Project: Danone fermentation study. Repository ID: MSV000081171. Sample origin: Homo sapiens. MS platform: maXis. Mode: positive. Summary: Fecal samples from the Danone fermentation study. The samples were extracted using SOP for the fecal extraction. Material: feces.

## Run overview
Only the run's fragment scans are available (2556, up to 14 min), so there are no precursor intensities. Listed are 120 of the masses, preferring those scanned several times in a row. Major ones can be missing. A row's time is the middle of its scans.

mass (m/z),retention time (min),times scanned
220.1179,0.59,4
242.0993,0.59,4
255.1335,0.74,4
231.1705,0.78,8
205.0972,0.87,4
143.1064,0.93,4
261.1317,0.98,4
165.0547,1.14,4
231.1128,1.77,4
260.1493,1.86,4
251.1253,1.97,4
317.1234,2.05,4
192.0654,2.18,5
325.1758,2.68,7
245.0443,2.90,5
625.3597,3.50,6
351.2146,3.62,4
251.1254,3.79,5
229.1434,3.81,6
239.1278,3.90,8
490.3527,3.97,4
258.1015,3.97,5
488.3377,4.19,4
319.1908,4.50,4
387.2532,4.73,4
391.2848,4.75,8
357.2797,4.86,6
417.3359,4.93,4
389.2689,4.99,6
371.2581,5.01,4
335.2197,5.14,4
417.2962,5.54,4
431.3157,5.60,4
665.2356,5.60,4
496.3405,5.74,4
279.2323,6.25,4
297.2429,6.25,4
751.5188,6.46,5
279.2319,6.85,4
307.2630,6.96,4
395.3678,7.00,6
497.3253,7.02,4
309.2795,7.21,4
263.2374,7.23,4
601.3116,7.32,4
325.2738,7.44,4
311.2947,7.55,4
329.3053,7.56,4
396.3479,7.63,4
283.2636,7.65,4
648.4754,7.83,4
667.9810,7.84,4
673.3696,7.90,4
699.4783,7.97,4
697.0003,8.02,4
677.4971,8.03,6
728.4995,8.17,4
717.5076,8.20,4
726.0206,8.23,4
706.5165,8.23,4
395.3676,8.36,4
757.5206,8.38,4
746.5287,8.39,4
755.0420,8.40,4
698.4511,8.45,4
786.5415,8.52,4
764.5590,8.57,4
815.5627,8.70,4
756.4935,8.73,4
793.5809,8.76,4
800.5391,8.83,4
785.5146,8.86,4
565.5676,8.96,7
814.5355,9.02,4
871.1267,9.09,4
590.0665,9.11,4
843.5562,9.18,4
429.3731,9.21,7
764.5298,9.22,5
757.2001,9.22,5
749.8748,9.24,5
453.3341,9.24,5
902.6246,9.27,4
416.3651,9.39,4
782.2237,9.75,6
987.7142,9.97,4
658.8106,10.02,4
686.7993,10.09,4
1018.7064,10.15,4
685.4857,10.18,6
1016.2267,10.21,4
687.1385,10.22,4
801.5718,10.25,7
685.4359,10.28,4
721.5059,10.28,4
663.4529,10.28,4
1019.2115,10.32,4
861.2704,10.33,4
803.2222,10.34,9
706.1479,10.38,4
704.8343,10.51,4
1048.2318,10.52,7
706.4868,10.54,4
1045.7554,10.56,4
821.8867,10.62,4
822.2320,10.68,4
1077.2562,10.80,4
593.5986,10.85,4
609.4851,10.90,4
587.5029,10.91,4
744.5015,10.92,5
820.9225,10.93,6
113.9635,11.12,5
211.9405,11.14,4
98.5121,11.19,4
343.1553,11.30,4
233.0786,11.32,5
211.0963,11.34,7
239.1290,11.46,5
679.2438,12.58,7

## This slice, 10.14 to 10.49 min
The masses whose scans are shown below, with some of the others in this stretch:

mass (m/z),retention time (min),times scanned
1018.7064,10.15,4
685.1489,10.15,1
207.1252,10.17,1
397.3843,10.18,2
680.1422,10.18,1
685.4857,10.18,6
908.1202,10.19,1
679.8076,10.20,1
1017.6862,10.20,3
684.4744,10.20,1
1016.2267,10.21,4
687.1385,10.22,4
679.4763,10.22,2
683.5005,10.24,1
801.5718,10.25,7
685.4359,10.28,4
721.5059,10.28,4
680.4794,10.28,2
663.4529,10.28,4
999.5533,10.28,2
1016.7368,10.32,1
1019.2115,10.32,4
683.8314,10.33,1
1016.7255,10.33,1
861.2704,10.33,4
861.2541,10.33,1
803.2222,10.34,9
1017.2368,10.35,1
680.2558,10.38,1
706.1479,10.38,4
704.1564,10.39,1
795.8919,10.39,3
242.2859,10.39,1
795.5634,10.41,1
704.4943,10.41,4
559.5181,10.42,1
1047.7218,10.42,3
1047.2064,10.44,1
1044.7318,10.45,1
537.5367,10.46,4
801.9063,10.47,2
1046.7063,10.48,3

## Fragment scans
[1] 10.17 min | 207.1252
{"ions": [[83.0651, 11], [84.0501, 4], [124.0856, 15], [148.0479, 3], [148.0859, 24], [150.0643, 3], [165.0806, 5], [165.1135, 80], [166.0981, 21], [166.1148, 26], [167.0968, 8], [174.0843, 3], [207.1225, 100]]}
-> Ion C10H15N4O+, likely [M+H]+ of C10H14N4O; structure open. A better scan would help confirm this.
Assigned peaks: m/z 207.1225 C10H15N4O+ precursor; m/z 166.0981 C8H12N3O+; m/z 165.1135 C8H13N4+; m/z 148.0859 C8H10N3+

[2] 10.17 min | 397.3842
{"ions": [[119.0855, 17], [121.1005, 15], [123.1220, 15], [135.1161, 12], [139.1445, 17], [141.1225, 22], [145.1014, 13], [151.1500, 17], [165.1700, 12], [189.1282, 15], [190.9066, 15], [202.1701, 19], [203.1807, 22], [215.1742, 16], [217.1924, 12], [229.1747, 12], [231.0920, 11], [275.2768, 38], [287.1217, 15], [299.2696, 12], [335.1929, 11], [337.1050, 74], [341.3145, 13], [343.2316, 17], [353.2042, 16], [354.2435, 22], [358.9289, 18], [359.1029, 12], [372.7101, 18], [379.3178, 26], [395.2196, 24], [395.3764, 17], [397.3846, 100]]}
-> Tentative composition C29H49+. A better scan would help confirm this. Some main peaks are unassigned, so the spectrum may be mixed.

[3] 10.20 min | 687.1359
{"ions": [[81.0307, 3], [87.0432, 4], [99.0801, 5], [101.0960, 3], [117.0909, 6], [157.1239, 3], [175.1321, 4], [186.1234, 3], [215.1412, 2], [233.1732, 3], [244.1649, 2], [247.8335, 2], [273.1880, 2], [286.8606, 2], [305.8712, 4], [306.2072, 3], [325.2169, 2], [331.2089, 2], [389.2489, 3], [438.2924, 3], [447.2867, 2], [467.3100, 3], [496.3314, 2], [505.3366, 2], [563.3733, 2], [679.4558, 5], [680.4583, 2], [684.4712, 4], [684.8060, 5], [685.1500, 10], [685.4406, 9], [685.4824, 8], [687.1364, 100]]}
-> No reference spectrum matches. No formula scored well. By mass alone: 117.0909 C6H13O2+, 101.0960 C6H13O+, 87.0432 C4H7O2+.

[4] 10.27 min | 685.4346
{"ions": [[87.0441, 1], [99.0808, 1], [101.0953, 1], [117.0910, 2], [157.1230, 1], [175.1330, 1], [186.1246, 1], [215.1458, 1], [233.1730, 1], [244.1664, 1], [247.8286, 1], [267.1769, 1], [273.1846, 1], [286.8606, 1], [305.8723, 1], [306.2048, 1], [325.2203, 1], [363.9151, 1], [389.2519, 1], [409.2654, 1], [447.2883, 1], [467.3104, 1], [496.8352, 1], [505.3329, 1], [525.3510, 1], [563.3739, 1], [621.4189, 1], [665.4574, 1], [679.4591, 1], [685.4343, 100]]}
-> Tentative composition C42H63NaO4P+. Another ion of the same compound would help confirm this.

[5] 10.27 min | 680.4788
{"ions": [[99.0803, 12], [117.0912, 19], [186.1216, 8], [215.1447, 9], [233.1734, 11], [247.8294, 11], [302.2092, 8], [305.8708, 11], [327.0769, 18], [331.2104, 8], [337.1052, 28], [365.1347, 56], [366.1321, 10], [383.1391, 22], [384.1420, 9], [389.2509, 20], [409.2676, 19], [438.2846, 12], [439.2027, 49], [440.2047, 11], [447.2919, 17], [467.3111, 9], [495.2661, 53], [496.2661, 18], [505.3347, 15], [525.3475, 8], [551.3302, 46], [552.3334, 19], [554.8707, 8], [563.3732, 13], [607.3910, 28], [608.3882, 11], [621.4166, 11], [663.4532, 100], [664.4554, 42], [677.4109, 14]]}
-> Likely Tris(2,4-di-tert-butylphenyl)phosphate, CC(C)(C)c1ccc(OP(=O)(Oc2ccc(C(C)(C)C)cc2C(C)(C)C)Oc2ccc(C(C)(C)C)cc2C(C)(C)C)c(C(C)(C)C)c1 (C42H63O4P, [M+NH4]+). Likely class: Organic phosphoric acids and derivatives.
Assigned peaks: m/z 663.4532 C42H64O4P+; m/z 608.3882 C37H55NO4P+; m/z 607.3910 C38H56O4P+; m/z 551.3302 C34H48O4P+; m/z 525.3475 C33H50O3P+; m/z 495.2661 C30H40O4P+; m/z 439.2027 C26H32O4P+; m/z 383.1391 C22H24O4P+; m/z 327.0769 C18H16O4P+; m/z 99.0803 C6H11O+
Possible structures for C42H63O4P [M+NH4]+ (probability): Tris(2,4-di-tert-butylphenyl)phosphate, CC(C)(C)c1ccc(OP(=O)(Oc2ccc(C(C)(C)C)cc2C(C)(C)C)Oc2ccc(C(C)(C)C)cc2C(C)(C)C)c(C(C)(C)C)c1, p=76%; something else, p=24%

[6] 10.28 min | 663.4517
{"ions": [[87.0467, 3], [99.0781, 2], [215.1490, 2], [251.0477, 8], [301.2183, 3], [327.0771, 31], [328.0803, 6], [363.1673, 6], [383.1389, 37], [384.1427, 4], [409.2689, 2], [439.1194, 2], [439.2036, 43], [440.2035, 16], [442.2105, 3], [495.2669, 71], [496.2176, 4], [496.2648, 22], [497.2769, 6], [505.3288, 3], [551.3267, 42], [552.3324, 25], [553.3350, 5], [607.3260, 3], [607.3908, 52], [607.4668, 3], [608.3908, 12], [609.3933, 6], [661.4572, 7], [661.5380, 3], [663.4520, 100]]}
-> Appears at about the same time as scan 5, and together they fit one molecule, C42H63O4P, as [M+NH4]+ there and [M+H]+ here. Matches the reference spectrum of Tris(2,4-di-tert-butylphenyl)phosphate. Formula C42H63O4P, ion [M+H]+, structure CC(C)(C)c1ccc(OP(=O)(Oc2ccc(C(C)(C)C)cc2C(C)(C)C)Oc2ccc(C(C)(C)C)cc2C(C)(C)C)c(C(C)(C)C)c1. Regioisomers cannot be ruled out by MS2. Compound class: Organic acids and derivatives > Organic phosphoric acids and derivatives.
Assigned peaks: m/z 663.4520 C42H64O4P+ precursor; m/z 607.3908 C38H56O4P+; m/z 551.3267 C34H48O4P+; m/z 495.2669 C30H40O4P+; m/z 439.2036 C26H32O4P+; m/z 383.1389 C22H24O4P+; m/z 327.0771 C18H16O4P+

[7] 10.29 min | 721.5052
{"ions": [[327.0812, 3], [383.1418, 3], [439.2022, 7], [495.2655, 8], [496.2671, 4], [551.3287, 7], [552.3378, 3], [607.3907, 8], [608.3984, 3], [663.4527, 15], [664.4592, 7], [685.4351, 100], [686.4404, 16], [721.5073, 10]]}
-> Tentative composition C44H70N2O4P+. Another ion of the same compound would help confirm this. Some main peaks are unassigned, so the spectrum may be mixed.

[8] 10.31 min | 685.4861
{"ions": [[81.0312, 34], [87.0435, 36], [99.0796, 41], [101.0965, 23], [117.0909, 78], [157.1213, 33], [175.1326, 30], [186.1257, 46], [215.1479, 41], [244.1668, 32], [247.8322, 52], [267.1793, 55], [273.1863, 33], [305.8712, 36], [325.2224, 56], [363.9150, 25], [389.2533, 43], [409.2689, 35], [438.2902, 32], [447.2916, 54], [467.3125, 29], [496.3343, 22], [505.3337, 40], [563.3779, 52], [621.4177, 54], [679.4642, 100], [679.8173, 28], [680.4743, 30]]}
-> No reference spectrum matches. No formula scored well. By mass alone: 117.0909 C6H13O2+, 101.0965 C6H13O+, 87.0435 C4H7O2+.

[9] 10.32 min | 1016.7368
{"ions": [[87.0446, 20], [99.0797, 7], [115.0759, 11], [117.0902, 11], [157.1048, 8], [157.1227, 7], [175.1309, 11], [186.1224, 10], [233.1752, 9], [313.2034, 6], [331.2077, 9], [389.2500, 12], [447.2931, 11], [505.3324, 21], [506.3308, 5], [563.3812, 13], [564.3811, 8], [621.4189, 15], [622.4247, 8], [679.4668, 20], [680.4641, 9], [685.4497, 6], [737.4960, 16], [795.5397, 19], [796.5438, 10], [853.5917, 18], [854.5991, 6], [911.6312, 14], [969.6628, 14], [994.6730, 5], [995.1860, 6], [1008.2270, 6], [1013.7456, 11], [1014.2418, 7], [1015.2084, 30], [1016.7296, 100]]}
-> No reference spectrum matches. No formula scored well. By mass alone: 157.1227 C9H17O2+, 115.0759 C6H11O2+, 87.0446 C4H7O2+.

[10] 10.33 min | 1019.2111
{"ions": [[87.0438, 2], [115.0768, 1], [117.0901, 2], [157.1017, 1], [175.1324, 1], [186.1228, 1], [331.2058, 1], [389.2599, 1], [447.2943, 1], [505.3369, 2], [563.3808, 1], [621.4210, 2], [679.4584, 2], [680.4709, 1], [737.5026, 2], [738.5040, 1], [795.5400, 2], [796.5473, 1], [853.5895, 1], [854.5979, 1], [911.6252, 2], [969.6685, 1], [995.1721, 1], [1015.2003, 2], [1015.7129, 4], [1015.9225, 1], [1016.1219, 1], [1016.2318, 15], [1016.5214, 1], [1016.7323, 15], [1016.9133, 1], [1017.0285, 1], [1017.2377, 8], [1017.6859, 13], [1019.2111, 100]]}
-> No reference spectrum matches. No formula scored well. By mass alone: 157.1017 C12H13+, 87.0438 C4H7O2+.

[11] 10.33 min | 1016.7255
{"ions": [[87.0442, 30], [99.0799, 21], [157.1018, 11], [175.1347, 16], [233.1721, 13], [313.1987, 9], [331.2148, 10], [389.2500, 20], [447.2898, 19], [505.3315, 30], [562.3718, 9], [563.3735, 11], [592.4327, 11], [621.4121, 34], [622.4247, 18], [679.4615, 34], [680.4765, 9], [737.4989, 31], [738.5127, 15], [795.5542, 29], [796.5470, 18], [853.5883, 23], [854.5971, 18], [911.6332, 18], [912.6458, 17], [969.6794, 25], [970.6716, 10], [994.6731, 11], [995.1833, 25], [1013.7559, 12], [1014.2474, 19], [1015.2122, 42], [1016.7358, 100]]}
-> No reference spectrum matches. No formula scored well. By mass alone: 157.1018 C12H13+, 87.0442 C4H7O2+.

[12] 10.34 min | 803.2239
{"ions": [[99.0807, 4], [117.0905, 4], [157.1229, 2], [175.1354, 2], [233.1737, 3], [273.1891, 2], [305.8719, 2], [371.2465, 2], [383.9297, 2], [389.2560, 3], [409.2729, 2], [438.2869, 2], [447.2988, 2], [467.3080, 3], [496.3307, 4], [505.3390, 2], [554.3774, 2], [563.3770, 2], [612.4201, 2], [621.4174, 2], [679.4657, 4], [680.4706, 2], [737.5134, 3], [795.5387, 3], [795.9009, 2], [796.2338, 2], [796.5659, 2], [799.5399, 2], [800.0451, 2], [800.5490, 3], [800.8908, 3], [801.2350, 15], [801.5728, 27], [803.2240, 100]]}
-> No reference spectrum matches. No formula scored well. By mass alone: 157.1229 C9H17O2+, 99.0807 C6H11O+.

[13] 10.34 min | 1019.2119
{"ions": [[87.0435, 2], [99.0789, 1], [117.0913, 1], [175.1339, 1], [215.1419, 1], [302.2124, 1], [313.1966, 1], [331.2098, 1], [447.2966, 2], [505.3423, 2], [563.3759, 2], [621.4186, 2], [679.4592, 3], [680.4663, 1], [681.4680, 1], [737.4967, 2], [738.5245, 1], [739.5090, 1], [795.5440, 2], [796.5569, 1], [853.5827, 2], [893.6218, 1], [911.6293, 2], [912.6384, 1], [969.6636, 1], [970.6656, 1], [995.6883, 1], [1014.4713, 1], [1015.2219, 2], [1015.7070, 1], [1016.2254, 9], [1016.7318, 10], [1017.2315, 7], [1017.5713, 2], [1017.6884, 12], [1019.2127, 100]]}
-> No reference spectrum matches. No formula scored well. By mass alone: 117.0913 C6H13O2+, 87.0435 C4H7O2+.

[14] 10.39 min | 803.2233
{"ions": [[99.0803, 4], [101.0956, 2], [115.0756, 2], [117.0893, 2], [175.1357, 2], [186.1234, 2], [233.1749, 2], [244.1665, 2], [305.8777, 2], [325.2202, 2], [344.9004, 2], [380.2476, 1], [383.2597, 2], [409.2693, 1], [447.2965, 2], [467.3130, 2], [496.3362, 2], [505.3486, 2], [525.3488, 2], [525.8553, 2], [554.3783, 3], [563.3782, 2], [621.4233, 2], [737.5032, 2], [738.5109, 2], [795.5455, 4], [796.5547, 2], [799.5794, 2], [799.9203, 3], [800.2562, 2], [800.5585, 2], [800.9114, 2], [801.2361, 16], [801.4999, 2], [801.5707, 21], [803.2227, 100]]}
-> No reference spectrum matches. No formula scored well. By mass alone: 115.0756 C6H11O2+, 99.0803 C6H11O+.

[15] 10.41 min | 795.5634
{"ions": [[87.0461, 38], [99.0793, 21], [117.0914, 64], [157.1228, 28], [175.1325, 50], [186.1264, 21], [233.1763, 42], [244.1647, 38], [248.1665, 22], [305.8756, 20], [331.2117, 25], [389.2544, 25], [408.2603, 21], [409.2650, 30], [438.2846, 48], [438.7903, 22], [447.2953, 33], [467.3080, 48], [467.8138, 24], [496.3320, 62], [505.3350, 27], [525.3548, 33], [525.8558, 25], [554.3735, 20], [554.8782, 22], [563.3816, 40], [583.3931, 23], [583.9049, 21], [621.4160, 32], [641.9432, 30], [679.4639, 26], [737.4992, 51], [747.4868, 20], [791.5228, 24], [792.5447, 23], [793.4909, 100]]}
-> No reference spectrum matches. No formula scored well. By mass alone: 157.1228 C9H17O2+, 117.0914 C6H13O2+.

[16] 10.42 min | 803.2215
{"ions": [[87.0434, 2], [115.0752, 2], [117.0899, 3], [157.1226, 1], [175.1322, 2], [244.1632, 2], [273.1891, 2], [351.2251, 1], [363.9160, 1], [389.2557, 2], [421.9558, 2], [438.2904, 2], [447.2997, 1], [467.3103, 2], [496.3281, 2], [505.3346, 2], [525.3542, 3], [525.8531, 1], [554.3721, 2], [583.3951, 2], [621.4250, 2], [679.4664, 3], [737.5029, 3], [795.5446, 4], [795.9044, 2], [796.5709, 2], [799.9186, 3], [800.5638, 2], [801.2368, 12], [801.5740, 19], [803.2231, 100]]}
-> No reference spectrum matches. No formula scored well. By mass alone: 157.1226 C9H17O2+, 115.0752 C6H11O2+, 87.0434 C4H7O2+.

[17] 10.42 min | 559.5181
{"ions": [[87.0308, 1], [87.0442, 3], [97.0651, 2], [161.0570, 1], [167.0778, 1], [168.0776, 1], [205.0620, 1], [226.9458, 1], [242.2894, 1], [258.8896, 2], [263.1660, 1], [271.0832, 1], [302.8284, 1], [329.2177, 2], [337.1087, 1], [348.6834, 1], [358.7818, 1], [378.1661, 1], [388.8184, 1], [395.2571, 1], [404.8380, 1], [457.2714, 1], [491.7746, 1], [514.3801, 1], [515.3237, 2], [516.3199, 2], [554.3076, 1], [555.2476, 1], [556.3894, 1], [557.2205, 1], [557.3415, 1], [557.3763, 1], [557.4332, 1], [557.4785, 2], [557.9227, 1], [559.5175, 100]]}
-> The ion is C34H68N2NaO2+. Another ion of the same compound would help confirm this.

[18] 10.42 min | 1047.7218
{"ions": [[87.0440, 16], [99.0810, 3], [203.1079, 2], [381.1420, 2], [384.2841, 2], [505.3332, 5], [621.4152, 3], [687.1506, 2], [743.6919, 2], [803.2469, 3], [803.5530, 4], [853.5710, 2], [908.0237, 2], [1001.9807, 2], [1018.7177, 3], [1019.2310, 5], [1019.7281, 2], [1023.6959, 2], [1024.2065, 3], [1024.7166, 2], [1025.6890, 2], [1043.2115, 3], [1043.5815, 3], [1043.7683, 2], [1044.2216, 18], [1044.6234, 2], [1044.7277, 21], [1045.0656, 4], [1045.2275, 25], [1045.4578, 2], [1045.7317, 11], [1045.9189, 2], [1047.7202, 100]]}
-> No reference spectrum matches. No formula scored well. By mass alone: 99.0810 C6H11O+, 87.0440 C4H7O2+.

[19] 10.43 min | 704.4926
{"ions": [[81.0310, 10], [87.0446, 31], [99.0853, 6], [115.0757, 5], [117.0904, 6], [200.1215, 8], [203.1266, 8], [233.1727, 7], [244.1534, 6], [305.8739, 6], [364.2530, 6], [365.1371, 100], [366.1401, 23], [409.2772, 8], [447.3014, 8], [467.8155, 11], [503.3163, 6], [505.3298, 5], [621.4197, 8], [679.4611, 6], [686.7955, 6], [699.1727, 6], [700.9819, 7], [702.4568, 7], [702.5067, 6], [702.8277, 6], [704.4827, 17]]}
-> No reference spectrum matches. No formula scored well. By mass alone: 115.0757 C6H11O2+, 87.0446 C4H7O2+.

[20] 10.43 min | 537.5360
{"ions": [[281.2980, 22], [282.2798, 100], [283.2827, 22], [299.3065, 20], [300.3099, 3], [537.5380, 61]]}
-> Tentatively N-[2-(hexadecanoylamino)ethyl]hexadecanamide, CCCCCCCCCCCCCCCC(=O)NCCNC(=O)CCCCCCCCCCCCCCC or a related isomer (C34H68N2O2, [M+H]+). A better scan would help confirm this.
Assigned peaks: m/z 537.5380 C34H69N2O2+ precursor; m/z 299.3065 C18H39N2O+; m/z 282.2798 C18H36NO+

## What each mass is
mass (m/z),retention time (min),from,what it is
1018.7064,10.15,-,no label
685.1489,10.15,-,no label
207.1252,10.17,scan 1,probably C10H14N4O [M+H]+
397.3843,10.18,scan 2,tentatively C29H49+ (the spectrum may be mixed)
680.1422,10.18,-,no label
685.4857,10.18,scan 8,no label
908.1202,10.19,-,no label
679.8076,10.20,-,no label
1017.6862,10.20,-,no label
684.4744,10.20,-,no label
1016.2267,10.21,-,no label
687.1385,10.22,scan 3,no label
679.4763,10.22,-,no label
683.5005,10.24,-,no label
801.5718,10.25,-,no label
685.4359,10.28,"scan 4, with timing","probably [M+Na]+ of the molecule that gives 663.4529 (putatively Tris(2,4-di-tert-butylphenyl)phosphate), usually a lab contaminant"
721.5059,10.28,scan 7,tentatively C44H70N2O4P+ (the spectrum may be mixed)
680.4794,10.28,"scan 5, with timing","probably [M+NH4]+ of the molecule that gives 663.4529 (putatively Tris(2,4-di-tert-butylphenyl)phosphate), usually a lab contaminant"
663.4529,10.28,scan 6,"putatively Tris(2,4-di-tert-butylphenyl)phosphate, C42H63O4P [M+H]+, usually a lab contaminant"
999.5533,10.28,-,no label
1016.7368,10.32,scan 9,no label
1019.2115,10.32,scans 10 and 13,no label
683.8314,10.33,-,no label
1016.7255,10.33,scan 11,no label
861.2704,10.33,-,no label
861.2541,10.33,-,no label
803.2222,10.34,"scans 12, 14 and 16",no label
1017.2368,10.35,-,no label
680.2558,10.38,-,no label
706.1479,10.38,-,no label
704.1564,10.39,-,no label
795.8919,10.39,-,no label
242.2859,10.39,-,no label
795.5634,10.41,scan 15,no label
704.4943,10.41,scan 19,no label
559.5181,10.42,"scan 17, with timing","probably [M+Na]+ of the molecule that gives 537.5367 (tentatively N-[2-(hexadecanoylamino)ethyl]hexadecanamide or an isomer), usually a lab contaminant"
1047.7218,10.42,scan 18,no label
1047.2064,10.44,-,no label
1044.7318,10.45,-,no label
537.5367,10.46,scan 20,"tentatively N-[2-(hexadecanoylamino)ethyl]hexadecanamide or an isomer, C34H68N2O2 [M+H]+, usually a lab contaminant"
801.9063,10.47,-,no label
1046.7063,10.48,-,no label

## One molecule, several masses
- At 10.28 min, 3 masses probably come from one molecule, putatively Tris(2,4-di-tert-butylphenyl)phosphate (C42H63O4P), usually a lab contaminant: 663.4529 [M+H]+, 685.4359 [M+Na]+ and 680.4794 [M+NH4]+.
- At 10.46 min, 2 masses probably come from one molecule, tentatively N-[2-(hexadecanoylamino)ethyl]hexadecanamide or an isomer (C34H68N2O2), usually a lab contaminant: 537.5367 [M+H]+ and 559.5181 [M+Na]+.